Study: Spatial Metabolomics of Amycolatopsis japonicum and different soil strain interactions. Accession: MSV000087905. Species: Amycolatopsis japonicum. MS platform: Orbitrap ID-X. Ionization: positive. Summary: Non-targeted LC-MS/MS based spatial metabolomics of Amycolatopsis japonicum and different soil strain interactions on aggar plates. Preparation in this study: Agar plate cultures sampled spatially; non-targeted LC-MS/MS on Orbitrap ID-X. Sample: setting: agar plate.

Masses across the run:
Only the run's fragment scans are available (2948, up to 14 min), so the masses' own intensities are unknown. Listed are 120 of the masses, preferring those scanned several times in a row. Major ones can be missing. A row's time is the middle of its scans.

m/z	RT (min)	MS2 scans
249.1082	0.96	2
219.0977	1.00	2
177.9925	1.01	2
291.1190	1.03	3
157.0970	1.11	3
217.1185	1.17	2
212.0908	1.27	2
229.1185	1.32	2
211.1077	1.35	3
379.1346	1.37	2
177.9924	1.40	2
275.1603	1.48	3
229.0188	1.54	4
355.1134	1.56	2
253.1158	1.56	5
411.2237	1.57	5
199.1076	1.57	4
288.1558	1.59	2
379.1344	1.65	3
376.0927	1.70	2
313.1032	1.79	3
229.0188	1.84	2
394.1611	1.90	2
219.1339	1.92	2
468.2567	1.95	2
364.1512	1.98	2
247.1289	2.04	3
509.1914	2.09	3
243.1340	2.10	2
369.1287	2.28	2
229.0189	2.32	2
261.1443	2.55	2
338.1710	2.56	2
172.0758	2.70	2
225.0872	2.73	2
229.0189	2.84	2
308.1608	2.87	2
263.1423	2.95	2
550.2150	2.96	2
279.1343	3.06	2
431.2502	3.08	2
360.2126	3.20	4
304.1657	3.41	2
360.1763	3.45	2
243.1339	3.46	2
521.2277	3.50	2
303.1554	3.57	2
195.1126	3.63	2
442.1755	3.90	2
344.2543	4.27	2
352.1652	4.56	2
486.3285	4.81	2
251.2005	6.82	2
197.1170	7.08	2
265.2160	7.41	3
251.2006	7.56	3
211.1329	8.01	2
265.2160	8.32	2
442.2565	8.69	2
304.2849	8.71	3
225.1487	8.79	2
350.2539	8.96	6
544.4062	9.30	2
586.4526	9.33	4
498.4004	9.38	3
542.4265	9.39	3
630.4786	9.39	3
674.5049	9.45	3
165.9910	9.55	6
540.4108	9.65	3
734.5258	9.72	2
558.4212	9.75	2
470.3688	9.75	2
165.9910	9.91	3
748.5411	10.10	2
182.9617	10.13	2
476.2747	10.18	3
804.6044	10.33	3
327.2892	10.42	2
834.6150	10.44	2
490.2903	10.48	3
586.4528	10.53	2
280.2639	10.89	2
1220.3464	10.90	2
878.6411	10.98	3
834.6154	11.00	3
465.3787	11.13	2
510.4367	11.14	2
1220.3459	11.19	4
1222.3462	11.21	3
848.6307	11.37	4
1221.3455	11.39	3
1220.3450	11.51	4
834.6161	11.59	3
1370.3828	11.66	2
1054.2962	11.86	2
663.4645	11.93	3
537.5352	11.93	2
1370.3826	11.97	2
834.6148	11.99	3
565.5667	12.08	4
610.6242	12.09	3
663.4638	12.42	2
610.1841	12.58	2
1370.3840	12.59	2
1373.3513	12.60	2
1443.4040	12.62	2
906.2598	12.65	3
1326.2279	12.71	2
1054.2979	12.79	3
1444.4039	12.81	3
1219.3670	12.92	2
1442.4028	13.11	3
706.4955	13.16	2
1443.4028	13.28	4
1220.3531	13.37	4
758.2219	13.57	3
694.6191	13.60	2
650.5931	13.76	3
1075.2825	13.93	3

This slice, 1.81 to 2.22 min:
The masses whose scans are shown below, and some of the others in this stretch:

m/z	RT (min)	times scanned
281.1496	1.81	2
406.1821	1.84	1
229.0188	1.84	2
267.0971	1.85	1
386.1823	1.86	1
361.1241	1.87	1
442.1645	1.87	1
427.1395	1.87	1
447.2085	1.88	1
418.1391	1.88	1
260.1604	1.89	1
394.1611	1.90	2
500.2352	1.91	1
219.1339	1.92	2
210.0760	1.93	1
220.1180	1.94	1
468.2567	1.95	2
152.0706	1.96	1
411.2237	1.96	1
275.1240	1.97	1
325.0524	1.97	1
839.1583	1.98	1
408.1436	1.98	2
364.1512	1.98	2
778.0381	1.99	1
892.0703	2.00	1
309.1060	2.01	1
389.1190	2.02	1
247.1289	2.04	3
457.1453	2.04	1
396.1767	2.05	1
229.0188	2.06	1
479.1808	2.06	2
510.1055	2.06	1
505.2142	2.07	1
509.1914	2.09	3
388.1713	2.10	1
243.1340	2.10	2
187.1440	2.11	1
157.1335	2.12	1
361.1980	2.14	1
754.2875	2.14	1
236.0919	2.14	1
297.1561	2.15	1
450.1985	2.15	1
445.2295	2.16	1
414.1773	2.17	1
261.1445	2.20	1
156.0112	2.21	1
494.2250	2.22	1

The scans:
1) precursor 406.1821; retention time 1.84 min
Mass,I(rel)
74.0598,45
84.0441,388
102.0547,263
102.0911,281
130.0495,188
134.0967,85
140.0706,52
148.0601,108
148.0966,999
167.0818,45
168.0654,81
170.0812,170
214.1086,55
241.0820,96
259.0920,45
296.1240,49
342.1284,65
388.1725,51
C16H28N3O9+; most likely C16H27N3O9 as [M+H]+. No structure assigned. (p = 1.00).
Peak assignments:
342.1284 C14H20N3O7+
296.1240 C13H18N3O5+
259.0920 C10H15N2O6+
241.0820 C10H13N2O5+
170.0812 C8H12NO3+
168.0654 C8H10NO3+
167.0818 C8H11N2O2+
148.0966 C6H14NO3+
148.0601 C5H10NO4+
140.0706 C7H10NO2+
134.0967 C9H12N+
130.0495 C5H8NO3+
102.0911 C5H12NO+
102.0547 C4H8NO2+
84.0441 C4H6NO+
74.0598 C3H8NO+

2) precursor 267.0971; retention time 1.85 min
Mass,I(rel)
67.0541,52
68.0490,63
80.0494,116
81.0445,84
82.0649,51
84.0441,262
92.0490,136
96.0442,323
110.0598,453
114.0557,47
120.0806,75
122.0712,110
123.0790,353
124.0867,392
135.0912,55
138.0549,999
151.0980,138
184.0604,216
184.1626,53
Mass differences fit C5H7NO3 to 138.0549. Fragments with one fitting formula: 151.0980 C7H11N4+, 138.0549 C7H8NO2+, 135.0912 C8H11N2+, 124.0867 C6H10N3+, 122.0712 C6H8N3+, 120.0806 C8H10N+, 110.0598 C6H8NO+, 96.0442 C5H6NO+, 92.0490 C6H6N+, 84.0441 C4H6NO+, 82.0649 C5H8N+, 81.0445 C4H5N2+, 80.0494 C5H6N+, 68.0490 C4H6N+, 67.0541 C5H7+. Formula: undetermined. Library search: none.

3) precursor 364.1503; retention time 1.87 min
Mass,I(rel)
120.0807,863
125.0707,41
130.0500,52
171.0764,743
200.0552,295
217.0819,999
C17H22N3O6+; most likely C17H21N3O6 as [M+H]+. No structure assigned. (p = 0.71). Likely class: Carboxylic acids and derivatives.
Possible structures for C17H21N3O6 [M+H]+ (probability):
COC(=O)C=CC(=O)NCC(NC(=O)C(N)Cc1ccccc1)C(=O)O 0.12
NC(Cc1ccccc1)C(=O)NC(CN1C(=O)CCC1C(=O)O)C(=O)O (in silico) 0.03
C=C(NC(=O)C(N)Cc1ccccc1)C(=O)NC(CCC(=O)O)C(=O)O (in silico) 0.03
none of these 0.82
Peak assignments:
217.0819 C8H13N2O5+
200.0552 C8H10NO5+
171.0764 C7H11N2O3+
130.0500 C5H8NO3+
125.0707 C6H9N2O+
120.0807 C8H10N+

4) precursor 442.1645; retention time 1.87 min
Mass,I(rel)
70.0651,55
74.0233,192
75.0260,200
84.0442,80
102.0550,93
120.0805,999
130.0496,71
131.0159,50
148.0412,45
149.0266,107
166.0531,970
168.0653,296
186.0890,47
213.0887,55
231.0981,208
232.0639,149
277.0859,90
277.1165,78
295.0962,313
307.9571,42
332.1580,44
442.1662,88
C19H28N3O7S+; most likely C19H27N3O7S as [M+H]+. No structure assigned. (p = 1.00). Likely class: Carboxylic acids and derivatives.
Peak assignments:
442.1662 C19H28N3O7S+ (precursor)
277.0859 C18H13O3+
232.0639 C9H14NO4S+
168.0653 C8H10NO3+
166.0531 C5H12NO3S+
149.0266 C5H9O3S+
131.0159 C5H7O2S+
130.0496 C5H8NO3+
120.0805 C8H10N+
102.0550 C4H8NO2+
84.0442 C4H6NO+
75.0260 C3H7S+
74.0233 C2H4NO2+
70.0651 C4H8N+

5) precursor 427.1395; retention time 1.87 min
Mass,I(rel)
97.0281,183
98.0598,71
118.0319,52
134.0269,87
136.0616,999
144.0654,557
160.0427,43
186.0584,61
C16H23N6O6S+; most likely C16H22N6O6S as [M+H]+. No structure assigned. (p = 0.97). Likely class: 5'-deoxyribonucleosides.
Possible structures for C16H22N6O6S [M+H]+ (probability):
CC(=O)NC(CCSCC1OC(n2cnc3c(N)ncnc32)C(O)C1O)C(=O)O (in silico) 0.21
none of these 0.79
Peak assignments:
186.0584 C8H12NO2S+
160.0427 C6H10NO2S+
144.0654 C6H10NO3+
136.0616 C5H6N5+
134.0269 C4H8NO2S+
118.0319 C4H8NOS+
98.0598 C5H8NO+
97.0281 C5H5O2+

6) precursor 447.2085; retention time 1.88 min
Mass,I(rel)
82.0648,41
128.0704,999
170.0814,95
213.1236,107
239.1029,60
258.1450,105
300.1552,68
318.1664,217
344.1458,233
Composition C18H31N4O9+; not identified further. Another ion of the same compound would help confirm this. (p = 0.92).
Peak assignments:
344.1458 C16H24O8+•
300.1552 C13H22N3O5+
258.1450 C11H20N3O4+
239.1029 C11H15N2O4+
213.1236 C10H17N2O3+
170.0814 C8H12NO3+
128.0704 C6H10NO2+
82.0648 C5H8N+

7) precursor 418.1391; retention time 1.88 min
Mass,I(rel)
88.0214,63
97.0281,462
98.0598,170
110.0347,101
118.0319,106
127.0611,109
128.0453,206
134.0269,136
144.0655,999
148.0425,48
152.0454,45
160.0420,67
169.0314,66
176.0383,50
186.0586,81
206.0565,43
C15H24N5O7S+; most likely C15H23N5O7S as [M+H]+. No structure assigned. (p = 0.95).
Possible structures for C15H23N5O7S [M+H]+ (probability):
CC(=O)NC(CCSCC1OC(n2cnc(C(N)=O)c2N)C(O)C1O)C(=O)O (in silico) 0.19
none of these 0.81
Peak assignments:
186.0586 C8H12NO2S+
169.0314 C8H9O2S+
160.0420 C6H10NO2S+
152.0454 C6H6N3O2+
148.0425 C5H10NO2S+
144.0655 C6H10NO3+
134.0269 C4H8NO2S+
128.0453 C4H6N3O2+
127.0611 C4H7N4O+
118.0319 C4H8NOS+
110.0347 C4H4N3O+
98.0598 C5H8NO+
97.0281 C5H5O2+
88.0214 C3H6NS+

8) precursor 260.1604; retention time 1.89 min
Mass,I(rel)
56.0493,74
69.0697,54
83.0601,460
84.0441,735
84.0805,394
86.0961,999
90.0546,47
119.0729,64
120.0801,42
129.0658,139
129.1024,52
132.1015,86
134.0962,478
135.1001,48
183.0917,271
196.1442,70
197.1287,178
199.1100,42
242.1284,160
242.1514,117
C11H22N3O4+; most likely C11H21N3O4 as [M+H]+. No structure assigned. (p = 0.91). Likely class: Carboxylic acids and derivatives.
Possible structures for C11H21N3O4 [M+H]+ (probability):
Gln-Leu, CC(C)CC(NC(=O)C(N)CCC(N)=O)C(=O)O 0.54
Gln-Ile, CCC(C)C(NC(=O)C(N)CCC(N)=O)C(=O)O 0.05
none of these 0.41
Peak assignments:
197.1287 C10H17N2O2+ (loss of CH5NO2)
196.1442 C10H18N3O+ (loss of CH2O2 + H2O)
134.0962 C9H12N+
132.1015 C6H14NO2+
129.1024 C6H13N2O+
129.0658 C5H9N2O2+
120.0801 C8H10N+
90.0546 C3H8NO2+
86.0961 C5H12N+
84.0805 C5H10N+
84.0441 C4H6NO+
83.0601 C4H7N2+
69.0697 C5H9+
56.0493 C3H6N+

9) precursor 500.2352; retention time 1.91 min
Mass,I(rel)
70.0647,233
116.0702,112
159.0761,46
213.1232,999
Composition C21H34N5O9+; not identified further. (p = 0.98). Likely class: Polypeptides.
Peak assignments:
213.1232 C10H17N2O3+
159.0761 C6H11N2O3+
116.0702 C5H10NO2+
70.0647 C4H8N+

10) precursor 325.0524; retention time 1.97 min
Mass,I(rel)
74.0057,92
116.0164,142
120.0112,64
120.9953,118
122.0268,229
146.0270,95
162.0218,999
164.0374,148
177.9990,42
Level 2: N,N'-Diacetyl-L-cystine | C10H16N2O6S2 | [M+H]+ | CC(=O)NC(CSSCC(NC(C)=O)C(=O)O)C(=O)O. Class: Carboxylic acids and derivatives.
Peak assignments:
177.9990 C5H8NO2S2+
164.0374 C5H10NO3S+ (piece *SCC(NC(C)=O)C(=O)O)
162.0218 C5H8NO3S+ (piece *SCC(NC(C)=O)C(=O)O)
146.0270 C5H8NO2S+
122.0268 C3H8NO2S+
120.9953 C3H5O3S+
120.0112 C3H6NO2S+
116.0164 C4H6NOS+
74.0057 C2H4NS+

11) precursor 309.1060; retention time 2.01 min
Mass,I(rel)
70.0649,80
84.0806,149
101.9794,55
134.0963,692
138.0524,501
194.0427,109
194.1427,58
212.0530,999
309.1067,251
C12H18N2NaO6+; most likely C12H18N2O6 as [M+Na]+. No structure assigned. (p = 0.98). Likely class: Carboxylic acids and derivatives.
Possible structures for C12H18N2O6 [M+Na]+ (probability):
CC(=O)NC(CCC(=O)O)C(=O)N1CCCC1C(=O)O (in silico) 0.21
none of these 0.79
Peak assignments:
309.1067 C12H18N2NaO6+ (precursor)
212.0530 C7H11NNaO5+ (loss of C5H7NO)
194.0427 C7H9NNaO4+
138.0524 C5H9NNaO2+
134.0963 C9H12N+
84.0806 C5H10N+
70.0649 C4H8N+

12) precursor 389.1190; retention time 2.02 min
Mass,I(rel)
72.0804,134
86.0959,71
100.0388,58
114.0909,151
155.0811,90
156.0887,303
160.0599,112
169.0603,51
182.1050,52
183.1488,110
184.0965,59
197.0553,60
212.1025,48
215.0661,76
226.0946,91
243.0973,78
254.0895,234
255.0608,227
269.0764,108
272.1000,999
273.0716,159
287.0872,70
Tentative composition C15H21N2O10+. (p = 0.56).
Peak assignments:
287.0872 C11H15N2O7+
273.0716 C10H13N2O7+
272.1000 C11H16N2O6+•
269.0764 C11H13N2O6+
255.0608 C10H11N2O6+
254.0895 C11H14N2O5+•
243.0973 C10H15N2O5+
215.0661 C8H11N2O5+
197.0553 C8H9N2O4+
184.0965 C9H14NO3+
169.0603 C7H9N2O3+
160.0599 C6H10NO4+
155.0811 C7H11N2O2+
114.0909 C6H12NO+
100.0388 C4H6NO2+
86.0959 C5H12N+
72.0804 C4H10N+

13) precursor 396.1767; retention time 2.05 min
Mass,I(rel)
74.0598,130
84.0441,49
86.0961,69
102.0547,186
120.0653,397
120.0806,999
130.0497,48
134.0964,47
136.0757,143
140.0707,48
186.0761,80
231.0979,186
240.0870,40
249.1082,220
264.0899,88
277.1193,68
C18H26N3O7+; most likely C18H25N3O7 as [M+H]+. No structure assigned. (p = 1.00). Likely class: Carboxylic acids and derivatives.
Possible structures for C18H25N3O7 [M+H]+ (probability):
CC(O)C(NC(=O)CCC(NC(=O)C(N)Cc1ccccc1)C(=O)O)C(=O)O (in silico) 0.12
Phe-Glu-Thr, CC(O)C(NC(=O)C(CCC(=O)O)NC(=O)C(N)Cc1ccccc1)C(=O)O 0.03
none of these 0.85
Peak assignments:
249.1082 C9H17N2O6+
240.0870 C11H14NO5+
231.0979 C9H15N2O5+
186.0761 C8H12NO4+
140.0707 C7H10NO2+
136.0757 C8H10NO+
134.0964 C9H12N+
130.0497 C5H8NO3+
120.0806 C8H10N+
120.0653 C4H10NO3+
102.0547 C4H8NO2+
86.0961 C5H12N+
84.0441 C4H6NO+
74.0598 C3H8NO+

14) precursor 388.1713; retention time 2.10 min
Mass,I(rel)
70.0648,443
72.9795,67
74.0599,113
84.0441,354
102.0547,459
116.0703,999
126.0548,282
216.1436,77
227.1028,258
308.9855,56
C16H26N3O8+; most likely C16H25N3O8 as [M+H]+. No structure assigned. (p = 0.99).
Peak assignments:
227.1028 C10H15N2O4+
126.0548 C6H8NO2+
116.0703 C5H10NO2+
102.0547 C4H8NO2+
84.0441 C4H6NO+
74.0599 C3H8NO+
70.0648 C4H8N+

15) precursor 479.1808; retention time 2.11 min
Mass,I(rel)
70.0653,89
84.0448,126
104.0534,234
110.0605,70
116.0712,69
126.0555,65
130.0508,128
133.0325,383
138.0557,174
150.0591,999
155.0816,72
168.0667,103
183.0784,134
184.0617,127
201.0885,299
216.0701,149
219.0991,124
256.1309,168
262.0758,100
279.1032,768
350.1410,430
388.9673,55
C18H31N4O9S+; most likely C18H30N4O9S as [M+H]+. No structure assigned. (p = 0.98). Likely class: Carboxylic acids and derivatives.
Possible structures for C18H30N4O9S [M+H]+ (probability):
CSCCC(NC(=O)CCC(NC(=O)C(C)NC(=O)CCC(N)C(=O)O)C(=O)O)C(=O)O (in silico) 0.12
CSCCC(NC(=O)CCC(NC(=O)CCC(NC(=O)C(C)N)C(=O)O)C(=O)O)C(=O)O (in silico) 0.03
none of these 0.85
Peak assignments:
350.1410 C16H22N4O3S+•
279.1032 C13H17N3O2S+•
219.0991 C11H13N3O2+•
216.0701 C5H14NO8+
201.0885 C11H11N3O+•
183.0784 C11H9N3+•
155.0816 C7H11N2O2+
138.0557 C7H8NO2+
133.0325 C5H9O2S+
126.0555 C6H8NO2+
116.0712 C5H10NO2+
110.0605 C6H8NO+
104.0534 C4H10NS+
84.0448 C4H6NO+
70.0653 C4H8N+

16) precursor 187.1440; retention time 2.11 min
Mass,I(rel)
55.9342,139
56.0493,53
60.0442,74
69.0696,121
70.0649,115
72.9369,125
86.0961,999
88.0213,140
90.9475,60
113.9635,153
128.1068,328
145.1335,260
Composition C9H19N2O2+; not identified further. (p = 1.00). Likely class: Carboxylic acids and derivatives. May be an in-source fragment.
Peak assignments:
145.1335 C7H17N2O+ (loss of C2H2O)
128.1068 C7H14NO+ (loss of C2H5NO)
86.0961 C5H12N+
70.0649 C4H8N+
69.0696 C5H9+
60.0442 C2H6NO+
56.0493 C3H6N+

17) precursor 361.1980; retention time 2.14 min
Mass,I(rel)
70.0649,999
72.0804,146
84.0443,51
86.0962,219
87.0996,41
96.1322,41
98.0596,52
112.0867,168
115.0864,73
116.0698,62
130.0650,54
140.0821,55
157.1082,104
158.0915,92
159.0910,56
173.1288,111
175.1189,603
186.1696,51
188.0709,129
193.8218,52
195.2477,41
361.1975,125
C17H25N6O3+; most likely C17H24N6O3 as [M+H]+. No structure assigned. (p = 0.94). Likely class: Carboxylic acids and derivatives.
Possible structures for C17H24N6O3 [M+H]+ (probability):
N=C(N)NCCCC(N)C(=O)NC(Cc1c[nH]c2ccccc12)C(=O)O 0.19
none of these 0.81
Peak assignments:
361.1975 C17H25N6O3+ (precursor)
188.0709 C11H10NO2+
175.1189 C6H15N4O2+
173.1288 C8H17N2O2+
159.0910 C10H11N2+
158.0915 C6H12N3O2+
157.1082 C6H13N4O+
140.0821 C6H10N3O+
130.0650 C9H8N+
116.0698 C5H10NO2+
115.0864 C5H11N2O+
112.0867 C5H10N3+
98.0596 C5H8NO+
86.0962 C5H12N+
84.0443 C4H6NO+
72.0804 C4H10N+
70.0649 C4H8N+

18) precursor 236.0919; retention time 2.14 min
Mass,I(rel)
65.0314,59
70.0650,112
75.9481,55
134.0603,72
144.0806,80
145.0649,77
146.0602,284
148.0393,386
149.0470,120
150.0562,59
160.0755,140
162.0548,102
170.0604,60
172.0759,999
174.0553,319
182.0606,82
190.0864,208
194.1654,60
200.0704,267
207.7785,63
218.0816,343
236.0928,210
C12H14NO4+; most likely C12H13NO4 as [M+H]+. No structure assigned. (p = 0.91).
Peak assignments:
236.0928 C12H14NO4+ (precursor)
218.0816 C12H12NO3+ (loss of H2O)
200.0704 C12H10NO2+ (loss of 2 H2O)
190.0864 C11H12NO2+ (loss of CH2O2)
182.0606 C12H8NO+ (loss of 3 H2O)
174.0553 C10H8NO2+ (loss of C2H6O2)
172.0759 C11H10NO+ (loss of CH2O2 + H2O)
170.0604 C11H8NO+
162.0548 C9H8NO2+ (loss of C3H6O2)
160.0755 C10H10NO+ (loss of C2H4O3)
149.0470 C8H7NO2+•
148.0393 C8H6NO2+ (loss of C4H8O2)
146.0602 C9H8NO+ (loss of C3H6O3)
145.0649 C10H9O+ (loss of C2H5NO3)
144.0806 C10H10N+ (loss of C2H4O4)
134.0603 C8H8NO+
70.0650 C4H8N+

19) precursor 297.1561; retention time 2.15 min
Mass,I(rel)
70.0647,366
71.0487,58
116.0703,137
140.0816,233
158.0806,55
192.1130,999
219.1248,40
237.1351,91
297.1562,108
C13H21N4O4+; most likely C13H20N4O4 as [M+H]+. No structure assigned. (p = 0.94). Likely class: Carboxylic acids and derivatives.
Possible structures for C13H20N4O4 [M+H]+ (probability):
CC(=O)NC(CCCNc1nc(C)c(O)c(C)n1)C(=O)O (in silico) 0.12
CC(=O)NC(CCCNc1nc(C)cc(CO)n1)C(=O)O (in silico) 0.08
none of these 0.80
Peak assignments:
297.1562 C13H21N4O4+ (precursor)
192.1130 C10H14N3O+
158.0806 C7H12NO3+
140.0816 C6H10N3O+
116.0703 C5H10NO2+
71.0487 C4H7O+
70.0647 C4H8N+

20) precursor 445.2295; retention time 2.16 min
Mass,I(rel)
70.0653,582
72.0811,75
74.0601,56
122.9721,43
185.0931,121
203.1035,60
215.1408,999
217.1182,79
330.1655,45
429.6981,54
C19H33N4O8+; most likely C19H32N4O8 as [M+H]+. No structure assigned. (p = 0.98). Likely class: Polypeptides.
Possible structures for C19H32N4O8 [M+H]+ (probability):
CC(C)C(NC(=O)C1CCCN1C(=O)C(CCC(=O)O)NC(=O)C(N)C(C)O)C(=O)O (in silico) 0.16
none of these 0.84
Peak assignments:
330.1655 C14H24N3O6+
217.1182 C9H17N2O4+
215.1408 C13H17N3+•
74.0601 C3H8NO+
72.0811 C4H10N+
70.0653 C4H8N+

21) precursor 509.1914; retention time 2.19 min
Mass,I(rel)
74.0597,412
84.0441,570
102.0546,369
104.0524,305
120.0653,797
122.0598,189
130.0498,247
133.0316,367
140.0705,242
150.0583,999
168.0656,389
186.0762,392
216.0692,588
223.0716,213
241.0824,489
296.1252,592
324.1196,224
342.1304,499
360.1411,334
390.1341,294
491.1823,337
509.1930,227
C19H33N4O10S+; most likely C19H32N4O10S as [M+H]+. No structure assigned. (p = 0.93). Likely class: Carboxylic acids and derivatives.
Peak assignments:
509.1930 C19H33N4O10S+ (precursor)
342.1304 C16H22O8+•
324.1196 C16H20O7+•
296.1252 C15H20O6+•
241.0824 C10H13N2O5+
223.0716 C10H11N2O4+
216.0692 C9H14NO3S+
186.0762 C8H12NO4+
168.0656 C8H10NO3+
150.0583 C5H12NO2S+
140.0705 C7H10NO2+
133.0316 C5H9O2S+
130.0498 C5H8NO3+
122.0598 C7H8NO+
120.0653 C4H10NO3+
104.0524 C4H10NS+
102.0546 C4H8NO2+
84.0441 C4H6NO+
74.0597 C3H8NO+

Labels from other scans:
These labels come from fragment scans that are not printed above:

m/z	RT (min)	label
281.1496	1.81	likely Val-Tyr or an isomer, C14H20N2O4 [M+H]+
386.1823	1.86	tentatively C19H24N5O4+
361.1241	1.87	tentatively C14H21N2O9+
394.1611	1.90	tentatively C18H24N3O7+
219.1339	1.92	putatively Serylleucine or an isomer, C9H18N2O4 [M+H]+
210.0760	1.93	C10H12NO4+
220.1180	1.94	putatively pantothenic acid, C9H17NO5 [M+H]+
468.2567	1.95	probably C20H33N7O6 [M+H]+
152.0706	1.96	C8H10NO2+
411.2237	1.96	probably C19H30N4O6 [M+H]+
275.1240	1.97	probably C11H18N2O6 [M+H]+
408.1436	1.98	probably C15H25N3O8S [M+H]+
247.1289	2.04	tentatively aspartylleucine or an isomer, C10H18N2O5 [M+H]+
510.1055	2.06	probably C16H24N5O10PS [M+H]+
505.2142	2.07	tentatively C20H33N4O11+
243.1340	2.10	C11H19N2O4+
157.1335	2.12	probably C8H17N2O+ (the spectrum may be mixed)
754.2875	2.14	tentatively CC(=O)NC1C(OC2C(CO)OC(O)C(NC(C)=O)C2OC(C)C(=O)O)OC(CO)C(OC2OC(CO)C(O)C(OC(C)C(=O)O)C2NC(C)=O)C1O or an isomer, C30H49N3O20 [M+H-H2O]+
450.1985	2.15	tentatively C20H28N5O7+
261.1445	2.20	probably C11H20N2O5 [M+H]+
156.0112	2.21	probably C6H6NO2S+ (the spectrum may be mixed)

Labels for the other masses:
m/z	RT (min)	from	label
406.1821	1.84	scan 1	probably C16H27N3O9 [M+H]+
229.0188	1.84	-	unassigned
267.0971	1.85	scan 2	unassigned
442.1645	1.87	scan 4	probably C19H27N3O7S [M+H]+
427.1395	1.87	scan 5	probably C16H22N6O6S [M+H]+
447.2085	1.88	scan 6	probably C18H31N4O9+
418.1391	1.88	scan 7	probably C15H23N5O7S [M+H]+
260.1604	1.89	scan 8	probably C11H21N3O4 [M+H]+
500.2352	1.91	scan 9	C21H34N5O9+
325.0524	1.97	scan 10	putatively N,N'-Diacetyl-L-cystine, C10H16N2O6S2 [M+H]+
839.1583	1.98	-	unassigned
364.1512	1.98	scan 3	probably C17H21N3O6 [M+H]+
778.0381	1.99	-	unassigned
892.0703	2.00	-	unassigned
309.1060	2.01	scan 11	probably C12H18N2O6 [M+Na]+
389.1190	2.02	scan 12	tentatively C15H21N2O10+
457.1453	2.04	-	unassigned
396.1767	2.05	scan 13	probably C18H25N3O7 [M+H]+
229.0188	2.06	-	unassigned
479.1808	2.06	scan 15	probably C18H30N4O9S [M+H]+
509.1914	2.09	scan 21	probably C19H32N4O10S [M+H]+
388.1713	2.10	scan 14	probably C16H25N3O8 [M+H]+
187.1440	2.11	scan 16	C9H19N2O2+
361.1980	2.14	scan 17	probably C17H24N6O3 [M+H]+
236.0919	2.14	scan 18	probably C12H13NO4 [M+H]+
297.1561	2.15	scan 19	probably C13H20N4O4 [M+H]+
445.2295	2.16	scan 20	probably C19H32N4O8 [M+H]+
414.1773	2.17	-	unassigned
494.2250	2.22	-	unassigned